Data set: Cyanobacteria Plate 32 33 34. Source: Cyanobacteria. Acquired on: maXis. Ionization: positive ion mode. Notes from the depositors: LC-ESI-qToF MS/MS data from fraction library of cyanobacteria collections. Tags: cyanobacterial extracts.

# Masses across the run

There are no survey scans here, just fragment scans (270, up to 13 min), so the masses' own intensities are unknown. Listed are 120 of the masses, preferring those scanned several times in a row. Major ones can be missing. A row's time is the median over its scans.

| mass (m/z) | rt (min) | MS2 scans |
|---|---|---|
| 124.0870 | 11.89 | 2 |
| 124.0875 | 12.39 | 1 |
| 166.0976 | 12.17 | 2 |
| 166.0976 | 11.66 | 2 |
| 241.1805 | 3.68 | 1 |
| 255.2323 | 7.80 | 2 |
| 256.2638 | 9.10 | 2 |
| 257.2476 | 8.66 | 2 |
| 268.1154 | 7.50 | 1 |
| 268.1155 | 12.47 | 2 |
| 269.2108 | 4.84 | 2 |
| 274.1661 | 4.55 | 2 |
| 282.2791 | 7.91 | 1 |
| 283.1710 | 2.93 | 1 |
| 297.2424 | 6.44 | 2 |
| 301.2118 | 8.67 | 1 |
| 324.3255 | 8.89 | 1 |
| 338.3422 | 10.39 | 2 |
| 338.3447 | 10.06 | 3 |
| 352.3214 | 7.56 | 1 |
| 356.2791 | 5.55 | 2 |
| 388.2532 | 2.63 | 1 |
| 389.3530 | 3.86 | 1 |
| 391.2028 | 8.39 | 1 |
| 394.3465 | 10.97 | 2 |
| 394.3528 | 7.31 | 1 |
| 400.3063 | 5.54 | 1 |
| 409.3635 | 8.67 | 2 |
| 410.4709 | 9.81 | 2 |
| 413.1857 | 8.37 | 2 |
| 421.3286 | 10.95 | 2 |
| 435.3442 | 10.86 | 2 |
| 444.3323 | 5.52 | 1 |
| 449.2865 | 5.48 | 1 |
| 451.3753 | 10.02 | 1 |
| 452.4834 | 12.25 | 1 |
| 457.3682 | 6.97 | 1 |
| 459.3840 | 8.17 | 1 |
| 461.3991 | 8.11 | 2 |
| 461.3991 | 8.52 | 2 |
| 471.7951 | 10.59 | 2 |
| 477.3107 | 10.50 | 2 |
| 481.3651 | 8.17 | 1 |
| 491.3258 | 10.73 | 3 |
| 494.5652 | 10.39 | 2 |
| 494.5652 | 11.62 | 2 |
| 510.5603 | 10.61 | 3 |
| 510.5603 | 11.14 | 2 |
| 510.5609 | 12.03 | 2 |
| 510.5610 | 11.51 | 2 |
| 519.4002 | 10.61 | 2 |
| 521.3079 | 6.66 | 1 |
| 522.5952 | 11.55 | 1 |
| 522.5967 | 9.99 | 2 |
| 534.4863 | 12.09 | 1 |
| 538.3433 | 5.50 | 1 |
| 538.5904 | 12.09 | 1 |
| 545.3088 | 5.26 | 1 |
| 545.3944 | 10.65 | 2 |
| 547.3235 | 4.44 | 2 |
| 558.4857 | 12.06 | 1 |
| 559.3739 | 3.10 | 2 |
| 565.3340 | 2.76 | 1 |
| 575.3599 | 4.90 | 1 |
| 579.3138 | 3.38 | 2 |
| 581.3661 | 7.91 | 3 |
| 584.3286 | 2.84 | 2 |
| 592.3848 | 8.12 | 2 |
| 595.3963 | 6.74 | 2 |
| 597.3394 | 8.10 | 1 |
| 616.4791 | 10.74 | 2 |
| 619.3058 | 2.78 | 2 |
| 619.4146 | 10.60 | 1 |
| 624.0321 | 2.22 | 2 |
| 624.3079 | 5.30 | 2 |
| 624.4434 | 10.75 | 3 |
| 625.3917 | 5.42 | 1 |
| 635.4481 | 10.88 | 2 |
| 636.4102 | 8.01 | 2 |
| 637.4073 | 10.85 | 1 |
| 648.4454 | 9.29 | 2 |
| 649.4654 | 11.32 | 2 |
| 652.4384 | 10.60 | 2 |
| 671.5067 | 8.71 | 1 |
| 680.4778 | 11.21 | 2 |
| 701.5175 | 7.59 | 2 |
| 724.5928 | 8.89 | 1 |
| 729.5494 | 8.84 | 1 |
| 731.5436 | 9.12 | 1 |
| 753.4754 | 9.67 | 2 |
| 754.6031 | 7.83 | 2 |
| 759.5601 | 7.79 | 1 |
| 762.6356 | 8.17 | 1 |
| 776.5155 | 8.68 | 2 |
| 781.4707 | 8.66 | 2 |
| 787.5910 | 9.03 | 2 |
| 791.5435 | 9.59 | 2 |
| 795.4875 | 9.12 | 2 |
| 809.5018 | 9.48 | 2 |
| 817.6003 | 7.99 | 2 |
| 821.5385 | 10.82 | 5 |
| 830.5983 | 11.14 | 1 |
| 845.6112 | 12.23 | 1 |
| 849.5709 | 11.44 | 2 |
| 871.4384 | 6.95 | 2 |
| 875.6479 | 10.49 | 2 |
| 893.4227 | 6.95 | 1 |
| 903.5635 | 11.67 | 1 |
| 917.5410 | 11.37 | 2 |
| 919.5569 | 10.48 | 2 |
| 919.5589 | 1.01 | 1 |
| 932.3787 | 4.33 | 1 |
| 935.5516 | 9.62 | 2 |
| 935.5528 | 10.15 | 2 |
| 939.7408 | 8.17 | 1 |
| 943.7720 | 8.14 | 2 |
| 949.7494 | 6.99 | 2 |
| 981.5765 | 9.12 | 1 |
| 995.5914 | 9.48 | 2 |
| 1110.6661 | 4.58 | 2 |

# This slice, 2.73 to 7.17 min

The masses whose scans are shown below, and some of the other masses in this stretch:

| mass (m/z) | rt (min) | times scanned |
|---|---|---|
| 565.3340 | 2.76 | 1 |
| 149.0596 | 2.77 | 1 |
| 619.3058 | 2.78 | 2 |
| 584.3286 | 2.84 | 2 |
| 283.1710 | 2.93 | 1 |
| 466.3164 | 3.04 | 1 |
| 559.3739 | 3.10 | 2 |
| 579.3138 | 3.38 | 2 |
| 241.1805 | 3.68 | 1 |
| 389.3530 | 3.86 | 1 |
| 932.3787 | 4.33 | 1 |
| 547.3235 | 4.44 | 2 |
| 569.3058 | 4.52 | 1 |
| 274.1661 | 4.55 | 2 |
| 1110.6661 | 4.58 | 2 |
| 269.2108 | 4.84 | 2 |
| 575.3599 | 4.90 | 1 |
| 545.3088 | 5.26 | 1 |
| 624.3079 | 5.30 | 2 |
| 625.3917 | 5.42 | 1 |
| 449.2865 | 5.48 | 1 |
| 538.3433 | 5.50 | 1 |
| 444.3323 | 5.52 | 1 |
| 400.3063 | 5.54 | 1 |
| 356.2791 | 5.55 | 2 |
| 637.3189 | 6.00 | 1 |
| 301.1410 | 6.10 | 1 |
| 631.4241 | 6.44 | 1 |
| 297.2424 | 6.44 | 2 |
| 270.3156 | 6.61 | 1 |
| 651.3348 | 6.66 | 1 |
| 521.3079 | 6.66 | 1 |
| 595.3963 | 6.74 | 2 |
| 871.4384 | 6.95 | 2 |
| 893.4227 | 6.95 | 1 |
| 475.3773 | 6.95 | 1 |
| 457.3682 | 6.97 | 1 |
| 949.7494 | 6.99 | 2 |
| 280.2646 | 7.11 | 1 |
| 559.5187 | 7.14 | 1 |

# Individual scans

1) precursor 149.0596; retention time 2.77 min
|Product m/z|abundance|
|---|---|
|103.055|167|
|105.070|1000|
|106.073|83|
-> Best ion formula, uncertain: C9H9O2+. Confidence 0.85.
Annotated peaks:
- 105.070 C8H9+ (loss of CO2)
- 103.055 C8H7+ (loss of CH2O2)

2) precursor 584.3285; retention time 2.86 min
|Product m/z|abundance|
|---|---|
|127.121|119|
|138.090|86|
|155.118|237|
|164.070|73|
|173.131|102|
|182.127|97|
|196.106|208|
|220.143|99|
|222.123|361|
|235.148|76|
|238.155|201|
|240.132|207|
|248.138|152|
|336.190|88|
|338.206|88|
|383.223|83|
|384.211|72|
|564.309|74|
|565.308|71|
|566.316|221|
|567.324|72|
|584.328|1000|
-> Precursor loses H2O to 566.316. By mass alone: 155.118 C8H15N2O+. No confident formula. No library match.

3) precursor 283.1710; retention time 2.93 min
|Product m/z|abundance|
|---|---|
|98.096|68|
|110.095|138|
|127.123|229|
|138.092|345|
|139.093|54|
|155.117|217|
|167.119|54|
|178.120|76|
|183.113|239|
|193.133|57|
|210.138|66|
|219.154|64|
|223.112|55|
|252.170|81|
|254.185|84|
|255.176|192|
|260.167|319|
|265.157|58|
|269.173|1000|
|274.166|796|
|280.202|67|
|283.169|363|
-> Precursor loses CO to 255.176. No confident formula. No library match.

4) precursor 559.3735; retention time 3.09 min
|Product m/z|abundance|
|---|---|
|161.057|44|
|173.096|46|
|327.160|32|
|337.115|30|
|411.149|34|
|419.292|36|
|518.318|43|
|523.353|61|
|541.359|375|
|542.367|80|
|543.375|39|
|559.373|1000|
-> Level 4: C30H52N2O6 | [M+Na]+.
Annotated peaks:
- 559.373 C30H52N2NaO6+ precursor
- 542.367 C30H51N2NaO5+•
- 541.359 C30H50N2NaO5+ (loss of H2O)
- 173.096 C12H13O+
- 161.057 C8H10NaO2+

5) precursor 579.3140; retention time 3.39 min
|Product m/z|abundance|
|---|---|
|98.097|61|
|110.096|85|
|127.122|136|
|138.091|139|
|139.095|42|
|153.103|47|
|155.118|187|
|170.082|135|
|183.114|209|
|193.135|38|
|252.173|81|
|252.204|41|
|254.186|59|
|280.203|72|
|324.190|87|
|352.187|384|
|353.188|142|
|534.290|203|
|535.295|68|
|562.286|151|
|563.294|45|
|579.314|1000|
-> Precursor loses NH3 to 562.286, CH3NO to 534.290. By mass alone: 153.103 C8H13N2O+, 127.122 C7H15N2+, 110.096 C7H12N+, 98.097 C6H12N+. Tentative formulas, best first: C27H43N6O8+ 0.30; C30H44N4NaO6+ 0.17. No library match.

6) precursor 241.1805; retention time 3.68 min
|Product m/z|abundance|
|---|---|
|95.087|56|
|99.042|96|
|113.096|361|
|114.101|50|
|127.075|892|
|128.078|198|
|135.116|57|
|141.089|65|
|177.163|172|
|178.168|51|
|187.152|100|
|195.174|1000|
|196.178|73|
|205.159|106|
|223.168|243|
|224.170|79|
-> Ion C14H25O3+, likely [M+H]+ of C14H24O3; structure open. Confidence 0.76.
Annotated peaks:
- 223.168 C14H23O2+ (loss of H2O)
- 205.159 C14H21O+ (loss of 2 H2O)
- 195.174 C13H23O+ (loss of CH2O2)
- 177.163 C13H21+ (loss of CH2O2 + H2O)
- 127.075 C7H11O2+
- 113.096 C7H13O+

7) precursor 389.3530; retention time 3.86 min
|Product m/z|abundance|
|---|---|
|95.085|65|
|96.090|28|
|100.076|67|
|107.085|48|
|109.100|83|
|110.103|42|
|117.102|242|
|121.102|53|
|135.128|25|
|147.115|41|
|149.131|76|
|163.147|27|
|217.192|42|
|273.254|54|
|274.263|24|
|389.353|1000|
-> The ion is C25H45N2O+. Confidence 0.95.
Annotated peaks:
- 389.353 C25H45N2O+ precursor
- 163.147 C12H19+
- 121.102 C9H13+
- 117.102 C5H13N2O+
- 109.100 C8H13+
- 107.085 C8H11+
- 100.076 C5H10NO+
- 95.085 C7H11+

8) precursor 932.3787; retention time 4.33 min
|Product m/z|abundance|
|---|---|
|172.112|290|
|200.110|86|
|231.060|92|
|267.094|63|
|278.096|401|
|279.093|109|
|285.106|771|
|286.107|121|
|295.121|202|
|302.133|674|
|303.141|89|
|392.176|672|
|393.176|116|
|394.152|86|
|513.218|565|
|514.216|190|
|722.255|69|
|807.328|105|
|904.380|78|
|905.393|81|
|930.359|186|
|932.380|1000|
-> Precursor loses CO to 904.380. By mass alone: 172.112 C12H14N+. No confident formula. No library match.

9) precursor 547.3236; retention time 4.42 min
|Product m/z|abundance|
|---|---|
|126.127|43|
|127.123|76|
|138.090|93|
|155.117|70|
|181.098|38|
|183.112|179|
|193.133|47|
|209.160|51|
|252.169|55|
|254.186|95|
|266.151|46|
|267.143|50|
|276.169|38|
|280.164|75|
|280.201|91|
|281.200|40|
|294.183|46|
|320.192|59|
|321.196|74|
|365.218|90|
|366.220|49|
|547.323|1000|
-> Ion C27H43N6O6+, likely [M+H]+ of C27H42N6O6; structure open. Confidence 0.91.
Structure candidates for C27H42N6O6 [M+H]+, most likely first:
- Westiellamide, CC(C)C1NC(=O)C2N=C(OC2C)C(C(C)C)NC(=O)C2N=C(OC2C)C(C(C)C)NC(=O)C2N=C1OC2C, p=0.32
- other, p=0.68
Annotated peaks:
- 547.323 C27H43N6O6+ precursor
- 365.218 C18H29N4O4+
- 321.196 C21H25N2O+
- 320.192 C12H26N5O5+
- 281.200 C19H25N2+
- 280.201 C15H26N3O2+
- 267.143 C12H19N4O3+
- 266.151 C13H20N3O3+
- 254.186 C13H24N3O2+
- 252.169 C13H22N3O2+
- 209.160 C7H21N4O3+
- 193.133 C11H17N2O+
- 183.112 C9H15N2O2+
- 181.098 C9H13N2O2+
- 155.117 C8H15N2O+
- 138.090 C8H12NO+
- 127.123 C7H15N2+
- 126.127 C8H16N+

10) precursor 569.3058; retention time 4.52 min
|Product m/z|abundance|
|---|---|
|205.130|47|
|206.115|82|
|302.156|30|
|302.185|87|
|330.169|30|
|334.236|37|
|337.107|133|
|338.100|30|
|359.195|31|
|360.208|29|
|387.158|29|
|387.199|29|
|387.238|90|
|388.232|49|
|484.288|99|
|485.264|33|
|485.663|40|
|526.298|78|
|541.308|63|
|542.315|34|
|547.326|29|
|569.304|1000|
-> Appears at about the same time as scan 9, and together they fit one molecule, C27H42N6O6, as [M+H]+ there and [M+Na]+ here. The ion is then C27H42N6NaO6+.
Annotated peaks:
- 569.304 C27H42N6NaO6+ precursor
- 541.308 C26H42N6NaO5+ (loss of CO)
- 526.298 C26H41N5NaO5+ (loss of HNCO)
- 484.288 C24H39N5NaO4+ (loss of C3H3NO2)
- 338.100 C17H17NNaO5+
- 206.115 C10H17NNaO2+

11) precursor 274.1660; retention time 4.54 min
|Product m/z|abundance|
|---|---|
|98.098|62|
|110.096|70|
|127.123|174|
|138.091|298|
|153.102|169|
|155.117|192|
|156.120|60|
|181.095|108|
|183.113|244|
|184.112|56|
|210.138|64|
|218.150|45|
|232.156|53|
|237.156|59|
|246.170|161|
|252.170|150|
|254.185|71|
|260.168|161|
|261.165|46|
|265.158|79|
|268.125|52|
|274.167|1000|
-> Precursor loses CO to 246.170, C2H2O to 232.156. By mass alone: 127.123 C7H15N2+, 110.096 C7H12N+. No confident formula. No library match.

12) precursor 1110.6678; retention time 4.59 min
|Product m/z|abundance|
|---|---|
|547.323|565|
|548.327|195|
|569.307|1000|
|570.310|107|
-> Best ion formula, uncertain: C54H88N13O12+. This ion alone may not settle the call. Some main peaks are unassigned, so the spectrum may be mixed.

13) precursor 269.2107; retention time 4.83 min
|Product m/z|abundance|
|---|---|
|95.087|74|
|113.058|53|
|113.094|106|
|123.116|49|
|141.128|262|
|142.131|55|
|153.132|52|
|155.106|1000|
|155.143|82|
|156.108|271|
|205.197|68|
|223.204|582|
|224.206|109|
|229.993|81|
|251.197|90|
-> The ion is C16H29O3+. Confidence 0.95.
Annotated peaks:
- 223.204 C15H27O+ (loss of CH2O2)
- 155.143 C10H19O+
- 155.106 C9H15O2+
- 141.128 C9H17O+
- 123.116 C9H15+
- 95.087 C7H11+

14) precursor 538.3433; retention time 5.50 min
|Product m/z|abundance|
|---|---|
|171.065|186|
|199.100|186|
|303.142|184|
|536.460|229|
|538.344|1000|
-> Best ion formula, uncertain: C28H50NaO8+. The selected precursor is its M+1 isotope peak.

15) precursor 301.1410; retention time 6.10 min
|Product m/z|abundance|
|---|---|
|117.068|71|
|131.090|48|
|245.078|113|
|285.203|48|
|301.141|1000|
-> The ion is C16H22NaO4+. Confidence 0.94.
Annotated peaks:
- 301.141 C16H22NaO4+ precursor
- 245.078 C12H14NaO4+ (loss of C4H8)

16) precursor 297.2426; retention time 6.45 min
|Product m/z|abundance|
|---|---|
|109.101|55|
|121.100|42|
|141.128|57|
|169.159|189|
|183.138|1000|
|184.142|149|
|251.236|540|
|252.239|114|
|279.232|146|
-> The ion is C18H33O3+. Confidence 0.99.
Annotated peaks:
- 279.232 C18H31O2+ (loss of H2O)
- 251.236 C17H31O+ (loss of CH2O2)
- 183.138 C11H19O2+
- 169.159 C11H21O+
- 141.128 C9H17O+
- 121.100 C9H13+
- 109.101 C8H13+

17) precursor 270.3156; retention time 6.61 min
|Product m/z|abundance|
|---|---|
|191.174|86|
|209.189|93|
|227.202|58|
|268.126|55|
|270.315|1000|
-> The ion is C18H40N+.

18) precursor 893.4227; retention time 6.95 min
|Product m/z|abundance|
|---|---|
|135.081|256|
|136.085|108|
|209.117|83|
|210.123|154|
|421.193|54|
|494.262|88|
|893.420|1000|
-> Ion C54H62NaO10+, likely [M+Na]+ of C54H62O10; structure open. This ion alone may not settle the call. Confidence 0.85.
Annotated peaks:
- 893.420 C54H62NaO10+ precursor
- 209.117 C12H17O3+
- 135.081 C9H11O+

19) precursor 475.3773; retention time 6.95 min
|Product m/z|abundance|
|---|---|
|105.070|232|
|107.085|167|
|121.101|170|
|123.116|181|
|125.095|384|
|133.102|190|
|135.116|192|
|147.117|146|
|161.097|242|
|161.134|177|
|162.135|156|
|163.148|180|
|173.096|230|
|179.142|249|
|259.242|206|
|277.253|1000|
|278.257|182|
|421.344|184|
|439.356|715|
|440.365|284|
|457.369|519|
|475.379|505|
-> Best ion formula, uncertain: C30H51O4+. Confidence 0.83.
Annotated peaks:
- 475.379 C30H51O4+ precursor
- 457.369 C30H49O3+ (loss of H2O)
- 440.365 C30H48O2+•
- 439.356 C30H47O2+ (loss of 2 H2O)
- 421.344 C30H45O+ (loss of 3 H2O)
- 277.253 C19H33O+
- 259.242 C19H31+
- 179.142 C12H19O+
- 173.096 C12H13O+
- 163.148 C12H19+
- 161.097 C11H13O+
- 147.117 C11H15+
- 135.116 C10H15+
- 133.102 C10H13+
- 125.095 C8H13O+
- 123.116 C9H15+
- 121.101 C9H13+
- 107.085 C8H11+
- 105.070 C8H9+

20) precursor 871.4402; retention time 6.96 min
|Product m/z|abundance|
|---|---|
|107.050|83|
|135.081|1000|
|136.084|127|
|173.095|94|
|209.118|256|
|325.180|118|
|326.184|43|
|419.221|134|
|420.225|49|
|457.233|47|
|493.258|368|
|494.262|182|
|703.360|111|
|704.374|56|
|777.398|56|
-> Comes out with scan 18, and the two masses fit one molecule, C54H62O10, as [M+Na]+ there and [M+H]+ here. That would make the ion C54H63O10+.
Structure candidates for C54H62O10 [M+H]+, most likely first:
- CC(C)(c1ccc(O)cc1)c1ccc(OCC(O)COc2ccc(C(C)(C)c3ccc(OCC(O)COc4ccc(C(C)(C)c5ccc(OCC(O)CO)cc5)cc4)cc3)cc2)cc1 (in silico), p=0.19
- other, p=0.81
Annotated peaks:
- 777.398 C48H57O9+ (loss of C6H6O)
- 703.360 C45H51O7+
- 493.258 C30H37O6+
- 419.221 C27H31O4+
- 325.180 C21H25O3+
- 209.118 C12H17O3+
- 173.095 C12H13O+
- 135.081 C9H11O+
- 107.050 C7H7O+

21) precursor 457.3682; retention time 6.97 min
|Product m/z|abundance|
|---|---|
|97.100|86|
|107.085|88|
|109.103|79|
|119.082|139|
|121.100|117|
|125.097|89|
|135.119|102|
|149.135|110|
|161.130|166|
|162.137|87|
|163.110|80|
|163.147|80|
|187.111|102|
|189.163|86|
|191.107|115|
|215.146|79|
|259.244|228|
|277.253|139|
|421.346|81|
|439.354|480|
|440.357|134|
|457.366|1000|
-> The ion is C30H49O3+.

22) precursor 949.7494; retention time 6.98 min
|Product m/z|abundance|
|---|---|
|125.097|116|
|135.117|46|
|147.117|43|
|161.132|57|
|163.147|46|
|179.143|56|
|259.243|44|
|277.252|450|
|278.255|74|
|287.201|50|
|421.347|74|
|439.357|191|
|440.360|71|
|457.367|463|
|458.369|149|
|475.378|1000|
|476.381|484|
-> Best ion formula, uncertain: C60H101O8+. Confidence 0.78.
Annotated peaks:
- 475.378 C30H51O4+
- 457.367 C30H49O3+
- 439.357 C30H47O2+
- 421.347 C30H45O+
- 287.201 C19H27O2+
- 277.252 C19H33O+
- 259.243 C19H31+
- 179.143 C12H19O+
- 161.132 C12H17+
- 147.117 C11H15+
- 135.117 C10H15+

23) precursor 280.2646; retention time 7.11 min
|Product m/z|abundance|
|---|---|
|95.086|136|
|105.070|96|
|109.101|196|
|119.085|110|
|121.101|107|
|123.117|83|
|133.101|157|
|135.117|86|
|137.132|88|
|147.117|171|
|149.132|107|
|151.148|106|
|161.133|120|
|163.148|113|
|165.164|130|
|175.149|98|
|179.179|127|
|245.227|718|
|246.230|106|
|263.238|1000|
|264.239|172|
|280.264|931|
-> The ion is C18H34NO+. Confidence 1.00.
Annotated peaks:
- 280.264 C18H34NO+ precursor
- 263.238 C18H31O+ (loss of NH3)
- 245.227 C18H29+ (loss of H2O + NH3)
- 179.179 C13H23+
- 165.164 C12H21+
- 163.148 C12H19+
- 151.148 C11H19+
- 149.132 C11H17+
- 147.117 C11H15+
- 137.132 C10H17+
- 135.117 C10H15+
- 133.101 C10H13+
- 123.117 C9H15+
- 121.101 C9H13+
- 119.085 C9H11+
- 109.101 C8H13+
- 105.070 C8H9+
- 95.086 C7H11+

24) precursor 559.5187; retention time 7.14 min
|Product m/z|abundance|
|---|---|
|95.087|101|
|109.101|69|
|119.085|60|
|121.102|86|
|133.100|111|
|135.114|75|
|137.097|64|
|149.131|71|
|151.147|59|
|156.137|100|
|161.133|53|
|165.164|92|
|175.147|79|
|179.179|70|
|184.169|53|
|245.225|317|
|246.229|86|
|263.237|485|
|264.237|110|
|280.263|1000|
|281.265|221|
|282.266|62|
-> The ion is C36H67N2O2+. Confidence 0.97.
Annotated peaks:
- 280.263 C18H34NO+
- 263.237 C18H31O+
- 245.225 C18H29+
- 184.169 C11H22NO+
- 179.179 C13H23+
- 175.147 C13H19+
- 165.164 C12H21+
- 161.133 C12H17+
- 137.097 C9H13O+
- 133.100 C10H13+
- 121.102 C9H13+
- 119.085 C9H11+
- 109.101 C8H13+

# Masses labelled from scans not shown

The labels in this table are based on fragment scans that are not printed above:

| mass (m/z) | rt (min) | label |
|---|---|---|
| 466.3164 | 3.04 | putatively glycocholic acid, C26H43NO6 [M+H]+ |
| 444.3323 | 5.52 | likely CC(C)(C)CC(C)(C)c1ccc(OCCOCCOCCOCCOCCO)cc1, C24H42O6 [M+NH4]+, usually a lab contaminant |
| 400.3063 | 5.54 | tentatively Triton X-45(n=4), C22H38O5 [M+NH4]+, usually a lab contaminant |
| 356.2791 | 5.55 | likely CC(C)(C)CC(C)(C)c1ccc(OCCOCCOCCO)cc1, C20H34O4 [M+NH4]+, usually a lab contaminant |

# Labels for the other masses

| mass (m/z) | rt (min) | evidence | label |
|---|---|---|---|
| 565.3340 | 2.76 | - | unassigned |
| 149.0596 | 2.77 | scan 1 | tentatively C9H9O2+ |
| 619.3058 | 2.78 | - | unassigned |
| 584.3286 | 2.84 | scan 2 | unassigned |
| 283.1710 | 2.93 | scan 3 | unassigned |
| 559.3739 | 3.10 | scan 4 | probably C30H52N2O6 [M+Na]+ |
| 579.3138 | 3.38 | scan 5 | unassigned |
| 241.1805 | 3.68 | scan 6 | probably C14H24O3 [M+H]+ |
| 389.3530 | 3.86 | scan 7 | C25H45N2O+ |
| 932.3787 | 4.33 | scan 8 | unassigned |
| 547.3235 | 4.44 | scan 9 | probably C27H42N6O6 [M+H]+ |
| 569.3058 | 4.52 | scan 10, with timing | probably [M+Na]+ of the molecule that gives 547.3235 (C27H42N6O6) |
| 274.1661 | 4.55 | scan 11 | unassigned |
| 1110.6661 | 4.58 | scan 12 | tentatively C54H88N13O12+ (the spectrum may be mixed) |
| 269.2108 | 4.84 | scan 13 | C16H29O3+ |
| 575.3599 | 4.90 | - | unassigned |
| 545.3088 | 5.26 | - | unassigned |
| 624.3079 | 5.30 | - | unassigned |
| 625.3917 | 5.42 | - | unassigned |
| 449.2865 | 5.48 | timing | probably [M+Na]+ of the molecule that gives 444.3323 (likely CC(C)(C)CC(C)(C)c1ccc(OCCOCCOCCOCCOCCO)cc1), usually a lab contaminant |
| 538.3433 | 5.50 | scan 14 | perhaps an isotope peak of C28H50NaO8+ |
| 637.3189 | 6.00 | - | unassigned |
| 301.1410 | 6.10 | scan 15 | C16H22NaO4+ |
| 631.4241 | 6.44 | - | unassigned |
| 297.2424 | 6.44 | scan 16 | C18H33O3+ |
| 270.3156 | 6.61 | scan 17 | probably C18H40N+ |
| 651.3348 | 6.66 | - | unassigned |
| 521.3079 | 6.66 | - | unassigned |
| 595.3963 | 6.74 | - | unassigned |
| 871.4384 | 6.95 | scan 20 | probably C54H62O10 [M+H]+ |
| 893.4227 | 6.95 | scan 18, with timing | probably [M+Na]+ of the molecule that gives 871.4384 (C54H62O10) |
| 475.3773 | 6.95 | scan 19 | tentatively C30H51O4+ |
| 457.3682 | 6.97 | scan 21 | probably C30H49O3+ |
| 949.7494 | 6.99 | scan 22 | tentatively C60H101O8+ |
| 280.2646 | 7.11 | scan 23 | C18H34NO+ |
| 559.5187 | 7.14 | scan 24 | C36H67N2O2+ |

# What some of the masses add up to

- At 4.44 min, 2 masses probably come from one molecule, C27H42N6O6: 547.3235 [M+H]+ and 569.3058 [M+Na]+.
- At 5.52 min, 2 masses probably come from one molecule, likely CC(C)(C)CC(C)(C)c1ccc(OCCOCCOCCOCCOCCO)cc1 (C24H42O6), usually a lab contaminant: 444.3323 [M+NH4]+ and 449.2865 [M+Na]+.
- At 6.95 min, 2 masses probably come from one molecule, C54H62O10: 871.4384 [M+H]+ and 893.4227 [M+Na]+.